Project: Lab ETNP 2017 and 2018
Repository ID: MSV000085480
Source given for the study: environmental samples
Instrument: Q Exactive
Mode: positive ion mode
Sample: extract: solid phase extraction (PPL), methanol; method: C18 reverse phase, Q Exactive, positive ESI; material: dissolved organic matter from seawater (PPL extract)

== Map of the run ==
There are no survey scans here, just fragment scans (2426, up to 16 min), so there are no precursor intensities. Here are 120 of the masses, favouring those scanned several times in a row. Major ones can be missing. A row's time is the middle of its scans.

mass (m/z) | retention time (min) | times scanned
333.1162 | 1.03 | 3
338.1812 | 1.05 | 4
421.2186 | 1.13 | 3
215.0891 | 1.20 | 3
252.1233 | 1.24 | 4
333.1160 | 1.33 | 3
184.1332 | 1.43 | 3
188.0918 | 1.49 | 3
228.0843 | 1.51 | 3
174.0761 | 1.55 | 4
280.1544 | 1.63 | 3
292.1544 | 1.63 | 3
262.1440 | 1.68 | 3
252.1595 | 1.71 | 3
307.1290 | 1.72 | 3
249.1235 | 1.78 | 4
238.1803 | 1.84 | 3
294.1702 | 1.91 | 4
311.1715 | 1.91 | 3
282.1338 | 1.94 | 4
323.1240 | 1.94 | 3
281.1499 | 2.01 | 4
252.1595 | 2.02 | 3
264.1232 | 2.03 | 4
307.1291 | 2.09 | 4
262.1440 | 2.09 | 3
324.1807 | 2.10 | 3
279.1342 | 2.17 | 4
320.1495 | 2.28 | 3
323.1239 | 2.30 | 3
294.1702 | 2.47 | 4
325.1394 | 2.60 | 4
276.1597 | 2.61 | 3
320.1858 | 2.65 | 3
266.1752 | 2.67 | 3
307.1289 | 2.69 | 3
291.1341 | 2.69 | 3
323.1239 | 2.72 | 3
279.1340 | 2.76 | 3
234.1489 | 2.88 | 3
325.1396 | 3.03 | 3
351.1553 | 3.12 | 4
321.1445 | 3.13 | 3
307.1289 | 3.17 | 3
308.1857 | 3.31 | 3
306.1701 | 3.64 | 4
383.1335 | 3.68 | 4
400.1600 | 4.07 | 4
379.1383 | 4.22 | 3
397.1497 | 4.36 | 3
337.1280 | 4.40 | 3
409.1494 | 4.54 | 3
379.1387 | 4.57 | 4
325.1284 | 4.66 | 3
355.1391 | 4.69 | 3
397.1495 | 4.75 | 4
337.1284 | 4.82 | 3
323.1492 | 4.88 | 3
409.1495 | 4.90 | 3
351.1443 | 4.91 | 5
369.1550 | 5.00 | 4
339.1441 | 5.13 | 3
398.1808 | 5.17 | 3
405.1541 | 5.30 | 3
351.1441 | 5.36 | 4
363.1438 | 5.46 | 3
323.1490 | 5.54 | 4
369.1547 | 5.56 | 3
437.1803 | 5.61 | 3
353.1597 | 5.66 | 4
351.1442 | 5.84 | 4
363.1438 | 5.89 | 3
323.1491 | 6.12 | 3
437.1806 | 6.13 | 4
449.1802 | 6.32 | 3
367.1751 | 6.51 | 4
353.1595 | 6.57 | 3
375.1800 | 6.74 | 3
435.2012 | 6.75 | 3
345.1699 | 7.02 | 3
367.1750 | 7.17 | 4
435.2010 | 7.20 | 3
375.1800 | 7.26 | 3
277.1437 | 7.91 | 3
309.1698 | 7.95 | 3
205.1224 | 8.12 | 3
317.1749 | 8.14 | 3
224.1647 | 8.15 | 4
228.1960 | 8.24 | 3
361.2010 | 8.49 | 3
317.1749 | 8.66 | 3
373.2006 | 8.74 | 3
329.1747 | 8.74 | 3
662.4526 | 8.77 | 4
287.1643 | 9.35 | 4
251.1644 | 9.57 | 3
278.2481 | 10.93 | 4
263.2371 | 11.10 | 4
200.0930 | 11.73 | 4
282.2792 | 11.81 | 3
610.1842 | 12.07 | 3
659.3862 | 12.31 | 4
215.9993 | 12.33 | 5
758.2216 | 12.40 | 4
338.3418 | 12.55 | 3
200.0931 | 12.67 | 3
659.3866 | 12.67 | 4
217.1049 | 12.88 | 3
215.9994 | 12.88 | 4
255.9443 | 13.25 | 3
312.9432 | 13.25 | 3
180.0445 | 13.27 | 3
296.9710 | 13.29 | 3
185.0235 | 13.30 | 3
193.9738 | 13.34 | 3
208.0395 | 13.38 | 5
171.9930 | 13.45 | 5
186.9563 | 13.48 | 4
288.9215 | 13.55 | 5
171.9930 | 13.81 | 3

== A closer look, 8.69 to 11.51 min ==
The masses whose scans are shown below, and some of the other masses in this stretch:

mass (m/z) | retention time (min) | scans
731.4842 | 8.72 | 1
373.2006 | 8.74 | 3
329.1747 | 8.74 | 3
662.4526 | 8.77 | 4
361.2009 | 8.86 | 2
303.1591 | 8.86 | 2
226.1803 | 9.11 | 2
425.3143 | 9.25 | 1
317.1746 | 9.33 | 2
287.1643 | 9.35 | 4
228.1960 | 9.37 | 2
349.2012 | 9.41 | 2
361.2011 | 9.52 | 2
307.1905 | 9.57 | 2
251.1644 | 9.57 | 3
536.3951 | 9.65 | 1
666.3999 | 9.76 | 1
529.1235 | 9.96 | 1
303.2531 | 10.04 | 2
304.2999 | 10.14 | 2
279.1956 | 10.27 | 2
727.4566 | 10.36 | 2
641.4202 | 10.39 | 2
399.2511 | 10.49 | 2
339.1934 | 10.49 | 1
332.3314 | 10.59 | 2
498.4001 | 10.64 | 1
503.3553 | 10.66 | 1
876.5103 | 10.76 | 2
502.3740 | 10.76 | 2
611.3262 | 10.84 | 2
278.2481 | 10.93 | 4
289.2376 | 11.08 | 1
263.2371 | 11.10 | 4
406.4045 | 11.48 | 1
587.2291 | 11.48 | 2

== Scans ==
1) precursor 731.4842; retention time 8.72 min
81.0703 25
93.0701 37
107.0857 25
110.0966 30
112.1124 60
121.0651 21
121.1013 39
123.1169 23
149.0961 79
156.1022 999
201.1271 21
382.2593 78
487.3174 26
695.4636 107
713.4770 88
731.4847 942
Best formula C41H66N2O9 as [M+H]+; not identified further.
Peak assignments: 112.1124 C7H14N+; 149.0961 C10H13O+; 156.1022 C8H14NO2+; 382.2593 C21H36NO5+; 695.4636 C41H63N2O7+ (2 H2O lost); 731.4847 C41H67N2O9+ precursor

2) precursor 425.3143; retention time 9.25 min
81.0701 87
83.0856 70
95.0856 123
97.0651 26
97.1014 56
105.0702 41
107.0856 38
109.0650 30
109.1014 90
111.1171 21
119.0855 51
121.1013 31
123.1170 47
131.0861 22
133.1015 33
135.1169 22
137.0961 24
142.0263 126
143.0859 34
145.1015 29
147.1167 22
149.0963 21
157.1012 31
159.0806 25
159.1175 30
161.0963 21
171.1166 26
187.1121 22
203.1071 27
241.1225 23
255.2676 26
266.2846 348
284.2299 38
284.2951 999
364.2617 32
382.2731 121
Likely formula C20H45N2O5P ([M+H]+, ion C20H46N2O5P+). (p = 0.91).
Peak assignments: 81.0701 C6H9+; 83.0856 C6H11+; 95.0856 C7H11+; 97.1014 C7H13+; 105.0702 C8H9+; 109.1014 C8H13+; 119.0855 C9H11+; 123.1170 C9H15+; 142.0263 C2H9NO4P+; 266.2846 C18H36N+; 284.2951 C18H38NO+; 382.2731 C18H41NO5P+ (C2H5N lost)
Possible structures for C20H45N2O5P [M+H]+ (probability): CCCCCCCCCCCCCCCC(O)C(N)COP(=O)(O)OCCN (in silico) (0.19); not listed (0.81)

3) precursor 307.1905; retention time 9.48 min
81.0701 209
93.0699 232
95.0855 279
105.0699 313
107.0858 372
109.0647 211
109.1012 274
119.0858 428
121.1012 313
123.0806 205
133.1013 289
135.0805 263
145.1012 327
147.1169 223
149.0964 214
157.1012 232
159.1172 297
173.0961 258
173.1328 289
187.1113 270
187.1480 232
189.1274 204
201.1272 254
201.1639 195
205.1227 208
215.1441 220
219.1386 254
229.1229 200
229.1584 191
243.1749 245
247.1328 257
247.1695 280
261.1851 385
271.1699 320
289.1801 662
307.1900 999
Level 3: related to the [M+H]+ ion of Damsin, C=C1C(=O)OC2C1CCC(C)C1CCC(=O)C12C, with +C3H6O (+58.0419 Da). Likely C18H26O4, observed as [M+H]+. The scaffold is a hypothesis.
Peak assignments: 81.0701 C6H9+; 93.0699 C7H9+; 95.0855 C7H11+; 105.0699 C8H9+; 107.0858 C8H11+; 109.0647 C7H9O+; 119.0858 C9H11+; 121.1012 C9H13+; 123.0806 C8H11O+; 133.1013 C10H13+; 135.0805 C9H11O+; 147.1169 C11H15+; 149.0964 C10H13O+; 157.1012 C12H13+; 159.1172 C12H15+; 173.0961 C12H13O+; 187.1113 C13H15O+; 187.1480 C14H19+; 189.1274 C13H17O+; 201.1272 C14H17O+; 205.1227 C13H17O2+; 215.1441 C15H19O+ (C3H8O3 lost); 219.1386 C14H19O2+ (C4H8O2 lost); 229.1229 C15H17O2+; 229.1584 C16H21O+ (C2H6O3 lost); 243.1749 C17H23O+ (CH2O2 + H2O lost); 247.1328 C15H19O3+ (C3H8O lost); 247.1695 C16H23O2+ (C2H4O2 lost); 261.1851 C17H25O2+ (CH2O2 lost); 271.1699 C18H23O2+ (2 H2O lost); 289.1801 C18H25O3+ (H2O lost); 307.1900 C18H27O4+ precursor

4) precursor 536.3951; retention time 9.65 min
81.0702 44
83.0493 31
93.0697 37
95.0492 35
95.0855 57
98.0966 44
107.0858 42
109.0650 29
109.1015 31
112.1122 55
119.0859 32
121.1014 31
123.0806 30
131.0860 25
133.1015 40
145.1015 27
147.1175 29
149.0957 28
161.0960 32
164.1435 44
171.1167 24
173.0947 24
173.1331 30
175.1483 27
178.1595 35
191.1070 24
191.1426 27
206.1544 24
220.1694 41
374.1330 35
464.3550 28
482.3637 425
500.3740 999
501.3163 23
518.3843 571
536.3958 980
Likely formula C31H53NO6 ([M+H]+, ion C31H54NO6+). (p = 0.86).
Peak assignments: 81.0702 C6H9+; 95.0855 C7H11+; 98.0966 C6H12N+; 107.0858 C8H11+; 112.1122 C7H14N+; 133.1015 C10H13+; 164.1435 C11H18N+; 220.1694 C14H22NO+; 482.3637 C31H48NO3+ (3 H2O lost); 500.3740 C31H50NO4+ (2 H2O lost); 518.3843 C31H52NO5+ (H2O lost); 536.3958 C31H54NO6+ precursor

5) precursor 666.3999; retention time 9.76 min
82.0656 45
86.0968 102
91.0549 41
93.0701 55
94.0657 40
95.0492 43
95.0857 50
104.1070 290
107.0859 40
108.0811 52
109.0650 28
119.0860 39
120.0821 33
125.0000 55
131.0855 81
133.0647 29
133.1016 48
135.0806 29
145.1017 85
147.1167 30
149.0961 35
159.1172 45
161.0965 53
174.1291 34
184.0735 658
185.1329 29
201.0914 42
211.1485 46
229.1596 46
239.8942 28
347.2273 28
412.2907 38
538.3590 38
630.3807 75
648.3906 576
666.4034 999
Precursor ion composition C39H56NO8+; no structure assigned.
Peak assignments: 82.0656 C5H8N+; 86.0968 C5H12N+; 91.0549 C7H7+; 93.0701 C7H9+; 94.0657 C6H8N+; 95.0492 C6H7O+; 95.0857 C7H11+; 104.1070 C5H14NO+; 107.0859 C8H11+; 108.0811 C7H10N+; 109.0650 C7H9O+; 119.0860 C9H11+; 131.0855 C10H11+; 133.0647 C9H9O+; 133.1016 C10H13+; 135.0806 C9H11O+; 147.1167 C11H15+; 149.0961 C10H13O+; 159.1172 C12H15+; 161.0965 C11H13O+; 185.1329 C14H17+; 201.0914 C13H13O2+; 211.1485 C16H19+; 229.1596 C16H21O+; 412.2907 C19H42NO8+; 630.3807 C39H52NO6+ (2 H2O lost); 648.3906 C39H54NO7+ (H2O lost); 666.4034 C39H56NO8+ precursor

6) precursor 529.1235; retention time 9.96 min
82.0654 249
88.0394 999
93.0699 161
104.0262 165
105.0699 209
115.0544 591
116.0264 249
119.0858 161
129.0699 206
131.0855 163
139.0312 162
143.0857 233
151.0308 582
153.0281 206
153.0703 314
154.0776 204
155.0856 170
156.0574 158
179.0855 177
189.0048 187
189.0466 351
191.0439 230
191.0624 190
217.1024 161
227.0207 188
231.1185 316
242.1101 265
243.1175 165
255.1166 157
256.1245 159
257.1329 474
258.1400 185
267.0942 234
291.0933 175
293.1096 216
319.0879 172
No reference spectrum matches. No formula scored well. Fragments with one fitting formula: 155.0856 C12H11+, 153.0703 C12H9+, 143.0857 C11H11+, 131.0855 C10H11+, 129.0699 C10H9+, 119.0858 C9H11+, 115.0544 C9H7+, 105.0699 C8H9+, 93.0699 C7H9+, 88.0394 C3H6NO2+, 82.0654 C5H8N+.

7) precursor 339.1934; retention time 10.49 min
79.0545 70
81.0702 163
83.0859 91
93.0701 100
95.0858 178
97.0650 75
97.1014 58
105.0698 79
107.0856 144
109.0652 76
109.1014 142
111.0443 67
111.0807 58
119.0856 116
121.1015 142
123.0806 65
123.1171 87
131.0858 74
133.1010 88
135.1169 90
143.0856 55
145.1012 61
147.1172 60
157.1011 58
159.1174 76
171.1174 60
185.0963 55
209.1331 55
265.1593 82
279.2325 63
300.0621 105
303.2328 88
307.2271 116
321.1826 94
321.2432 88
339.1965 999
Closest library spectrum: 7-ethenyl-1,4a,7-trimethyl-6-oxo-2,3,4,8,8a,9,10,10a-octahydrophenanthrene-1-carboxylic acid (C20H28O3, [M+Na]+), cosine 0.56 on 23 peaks; too weak to name it. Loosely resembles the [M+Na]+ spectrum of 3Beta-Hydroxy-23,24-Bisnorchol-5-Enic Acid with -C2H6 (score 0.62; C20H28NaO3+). Ranked ion formulas (unconfirmed): C15H32O6P+ 0.75; C20H28NaO3+ 0.18. The first would be C15H31O6P as [M+H]+. Assuming C15H32O6P+: assigned product ions: 321.1826 C15H30O5P+, 185.0963 C13H13O+, 171.1174 C13H15+, 159.1174 C12H15+, 157.1011 C12H13+, 147.1172 C11H15+, 143.0856 C11H11+, 135.1169 C10H15+, 133.1010 C10H13+, 131.0858 C10H11+, 123.1171 C9H15+, 123.0806 C8H11O+, 121.1015 C9H13+, 119.0856 C9H11+, 111.0807 C7H11O+, 111.0443 C6H7O2+, 109.1014 C8H13+, 109.0652 C7H9O+, 107.0856 C8H11+, 105.0698 C8H9+, 97.1014 C7H13+, 97.0650 C6H9O+, 95.0858 C7H11+, 93.0701 C7H9+, 83.0859 C6H11+, 81.0702 C6H9+, 79.0545 C6H7+. Mass differences fit H2O to 321.1826.

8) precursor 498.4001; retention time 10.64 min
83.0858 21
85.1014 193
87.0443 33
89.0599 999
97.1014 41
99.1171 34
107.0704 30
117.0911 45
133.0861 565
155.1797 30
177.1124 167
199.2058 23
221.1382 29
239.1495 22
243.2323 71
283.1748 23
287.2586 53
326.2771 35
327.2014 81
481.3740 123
Tentatively CCCCCCCCCCCOCCOCCOCCOCCOCCOCCOCCO or a related isomer (C25H52O8, [M+NH4]+). (p = 0.56).
Peak assignments: 85.1014 C6H13+; 89.0599 C4H9O2+; 97.1014 C7H13+; 117.0911 C6H13O2+; 133.0861 C6H13O3+; 177.1124 C8H17O4+; 243.2323 C15H31O2+; 327.2014 C14H31O8+; 481.3740 C25H53O8+ (NH3 lost)

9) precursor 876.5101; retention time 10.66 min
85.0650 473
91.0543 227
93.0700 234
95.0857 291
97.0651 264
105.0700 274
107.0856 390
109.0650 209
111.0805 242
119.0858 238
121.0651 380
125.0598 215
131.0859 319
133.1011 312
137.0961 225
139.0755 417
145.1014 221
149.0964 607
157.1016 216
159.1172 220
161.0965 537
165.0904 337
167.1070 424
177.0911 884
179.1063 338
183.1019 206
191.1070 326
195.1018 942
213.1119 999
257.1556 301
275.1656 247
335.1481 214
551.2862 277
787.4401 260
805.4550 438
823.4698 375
Ion formula C47H74NO14+; adduct and structure open. (p = 1.00).
Peak assignments: 85.0650 C5H9O+; 91.0543 C7H7+; 93.0700 C7H9+; 95.0857 C7H11+; 97.0651 C6H9O+; 105.0700 C8H9+; 107.0856 C8H11+; 109.0650 C7H9O+; 111.0805 C7H11O+; 119.0858 C9H11+; 121.0651 C8H9O+; 125.0598 C7H9O2+; 131.0859 C10H11+; 133.1011 C10H13+; 137.0961 C9H13O+; 139.0755 C8H11O2+; 149.0964 C10H13O+; 157.1016 C12H13+; 159.1172 C12H15+; 161.0965 C11H13O+; 165.0904 C10H13O2+; 167.1070 C10H15O2+; 177.0911 C11H13O2+; 179.1063 C11H15O2+; 183.1019 C10H15O3+; 191.1070 C12H15O2+; 195.1018 C11H15O3+; 213.1119 C11H17O4+; 335.1481 C18H23O6+; 551.2862 C29H43O10+; 787.4401 C47H63O10+; 805.4550 C47H65O11+; 823.4698 C43H69NO14+•

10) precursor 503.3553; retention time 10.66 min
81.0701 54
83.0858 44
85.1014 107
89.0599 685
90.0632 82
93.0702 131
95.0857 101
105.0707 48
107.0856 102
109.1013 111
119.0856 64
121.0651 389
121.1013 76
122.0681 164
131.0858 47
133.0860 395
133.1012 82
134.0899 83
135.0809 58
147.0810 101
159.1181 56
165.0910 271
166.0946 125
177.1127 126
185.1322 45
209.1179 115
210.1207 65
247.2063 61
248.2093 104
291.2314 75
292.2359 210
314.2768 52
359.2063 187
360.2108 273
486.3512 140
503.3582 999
Appears at about the same time as scan 8, and the two masses fit one molecule, C25H52O8, as [M+NH4]+ there and [M+Na]+ here. The ion is then C25H52NaO8+.
Peak assignments: 81.0701 C6H9+; 83.0858 C6H11+; 85.1014 C6H13+; 89.0599 C4H9O2+; 93.0702 C7H9+; 95.0857 C7H11+; 105.0707 C8H9+; 107.0856 C8H11+; 109.1013 C8H13+; 119.0856 C9H11+; 121.0651 C8H9O+; 121.1013 C9H13+; 131.0858 C10H11+; 133.0860 C6H13O3+; 133.1012 C10H13+; 135.0809 C9H11O+; 147.0810 C10H11O+; 165.0910 C10H13O2+; 177.1127 C8H17O4+; 185.1322 C14H17+; 209.1179 C12H17O3+; 247.2063 C17H27O+; 503.3582 C25H52NaO8+ precursor

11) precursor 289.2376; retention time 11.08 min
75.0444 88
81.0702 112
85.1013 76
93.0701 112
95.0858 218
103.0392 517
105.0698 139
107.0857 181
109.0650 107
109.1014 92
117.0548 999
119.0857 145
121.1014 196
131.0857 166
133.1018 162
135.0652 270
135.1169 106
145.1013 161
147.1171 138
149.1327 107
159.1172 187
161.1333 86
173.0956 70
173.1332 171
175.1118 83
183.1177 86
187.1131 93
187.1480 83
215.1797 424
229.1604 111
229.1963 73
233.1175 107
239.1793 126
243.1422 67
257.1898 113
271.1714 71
Likely formula C16H32O4 ([M+H]+, ion C16H33O4+). (p = 0.89).
Peak assignments: 75.0444 C3H7O2+; 81.0702 C6H9+; 85.1013 C6H13+; 93.0701 C7H9+; 95.0858 C7H11+; 103.0392 C4H7O3+; 105.0698 C8H9+; 107.0857 C8H11+; 109.0650 C7H9O+; 109.1014 C8H13+; 117.0548 C5H9O3+; 119.0857 C9H11+; 121.1014 C9H13+; 131.0857 C10H11+; 133.1018 C10H13+; 135.0652 C5H11O4+; 135.1169 C10H15+; 147.1171 C11H15+; 149.1327 C11H17+; 173.1332 C13H17+; 187.1480 C14H19+

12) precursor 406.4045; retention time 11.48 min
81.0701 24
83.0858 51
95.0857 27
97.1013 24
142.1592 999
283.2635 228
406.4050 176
Ion formula C27H52NO+; adduct and structure open. (p = 1.00).
Peak assignments: 83.0858 C6H11+; 142.1592 C9H20N+; 406.4050 C27H52NO+ precursor

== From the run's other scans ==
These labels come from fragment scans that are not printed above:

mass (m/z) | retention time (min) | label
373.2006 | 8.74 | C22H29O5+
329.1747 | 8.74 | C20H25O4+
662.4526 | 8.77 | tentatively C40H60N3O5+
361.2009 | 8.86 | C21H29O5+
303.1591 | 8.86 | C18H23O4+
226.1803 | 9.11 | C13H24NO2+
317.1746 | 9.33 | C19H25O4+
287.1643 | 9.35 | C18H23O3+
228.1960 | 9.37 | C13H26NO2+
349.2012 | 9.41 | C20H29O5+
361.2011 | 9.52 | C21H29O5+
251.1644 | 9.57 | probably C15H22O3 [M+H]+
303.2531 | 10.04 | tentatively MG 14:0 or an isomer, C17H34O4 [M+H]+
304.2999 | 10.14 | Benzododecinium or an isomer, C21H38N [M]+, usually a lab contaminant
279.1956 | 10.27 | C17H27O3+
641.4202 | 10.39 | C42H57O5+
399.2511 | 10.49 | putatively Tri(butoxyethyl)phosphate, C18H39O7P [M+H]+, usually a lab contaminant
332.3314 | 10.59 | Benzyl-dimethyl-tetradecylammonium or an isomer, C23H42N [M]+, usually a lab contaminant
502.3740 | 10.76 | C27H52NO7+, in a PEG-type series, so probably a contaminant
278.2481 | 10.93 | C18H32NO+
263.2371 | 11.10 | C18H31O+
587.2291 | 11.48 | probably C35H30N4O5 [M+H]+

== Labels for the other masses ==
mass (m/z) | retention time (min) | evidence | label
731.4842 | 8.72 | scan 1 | probably C41H66N2O9 [M+H]+
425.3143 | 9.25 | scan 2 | probably C20H45N2O5P [M+H]+
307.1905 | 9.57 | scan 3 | probably C18H26O4 [M+H]+
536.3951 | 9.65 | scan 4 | probably C31H53NO6 [M+H]+
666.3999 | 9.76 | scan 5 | C39H56NO8+
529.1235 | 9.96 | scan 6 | not assigned
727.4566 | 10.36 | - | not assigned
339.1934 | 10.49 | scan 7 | not assigned
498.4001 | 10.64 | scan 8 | tentatively CCCCCCCCCCCOCCOCCOCCOCCOCCOCCOCCO or an isomer, C25H52O8 [M+NH4]+, usually a lab contaminant
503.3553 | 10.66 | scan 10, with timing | probably [M+Na]+ of the molecule that gives 498.4001 (tentatively CCCCCCCCCCCOCCOCCOCCOCCOCCOCCOCCO or an isomer), usually a lab contaminant
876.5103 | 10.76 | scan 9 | C47H74NO14+
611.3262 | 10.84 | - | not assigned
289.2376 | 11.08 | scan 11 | probably C16H32O4 [M+H]+
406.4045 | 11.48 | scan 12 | C27H52NO+

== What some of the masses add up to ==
- At 10.64 min, 2 masses probably come from one molecule, tentatively CCCCCCCCCCCOCCOCCOCCOCCOCCOCCOCCO or an isomer (C25H52O8), usually a lab contaminant: 498.4001 [M+NH4]+ and 503.3553 [M+Na]+.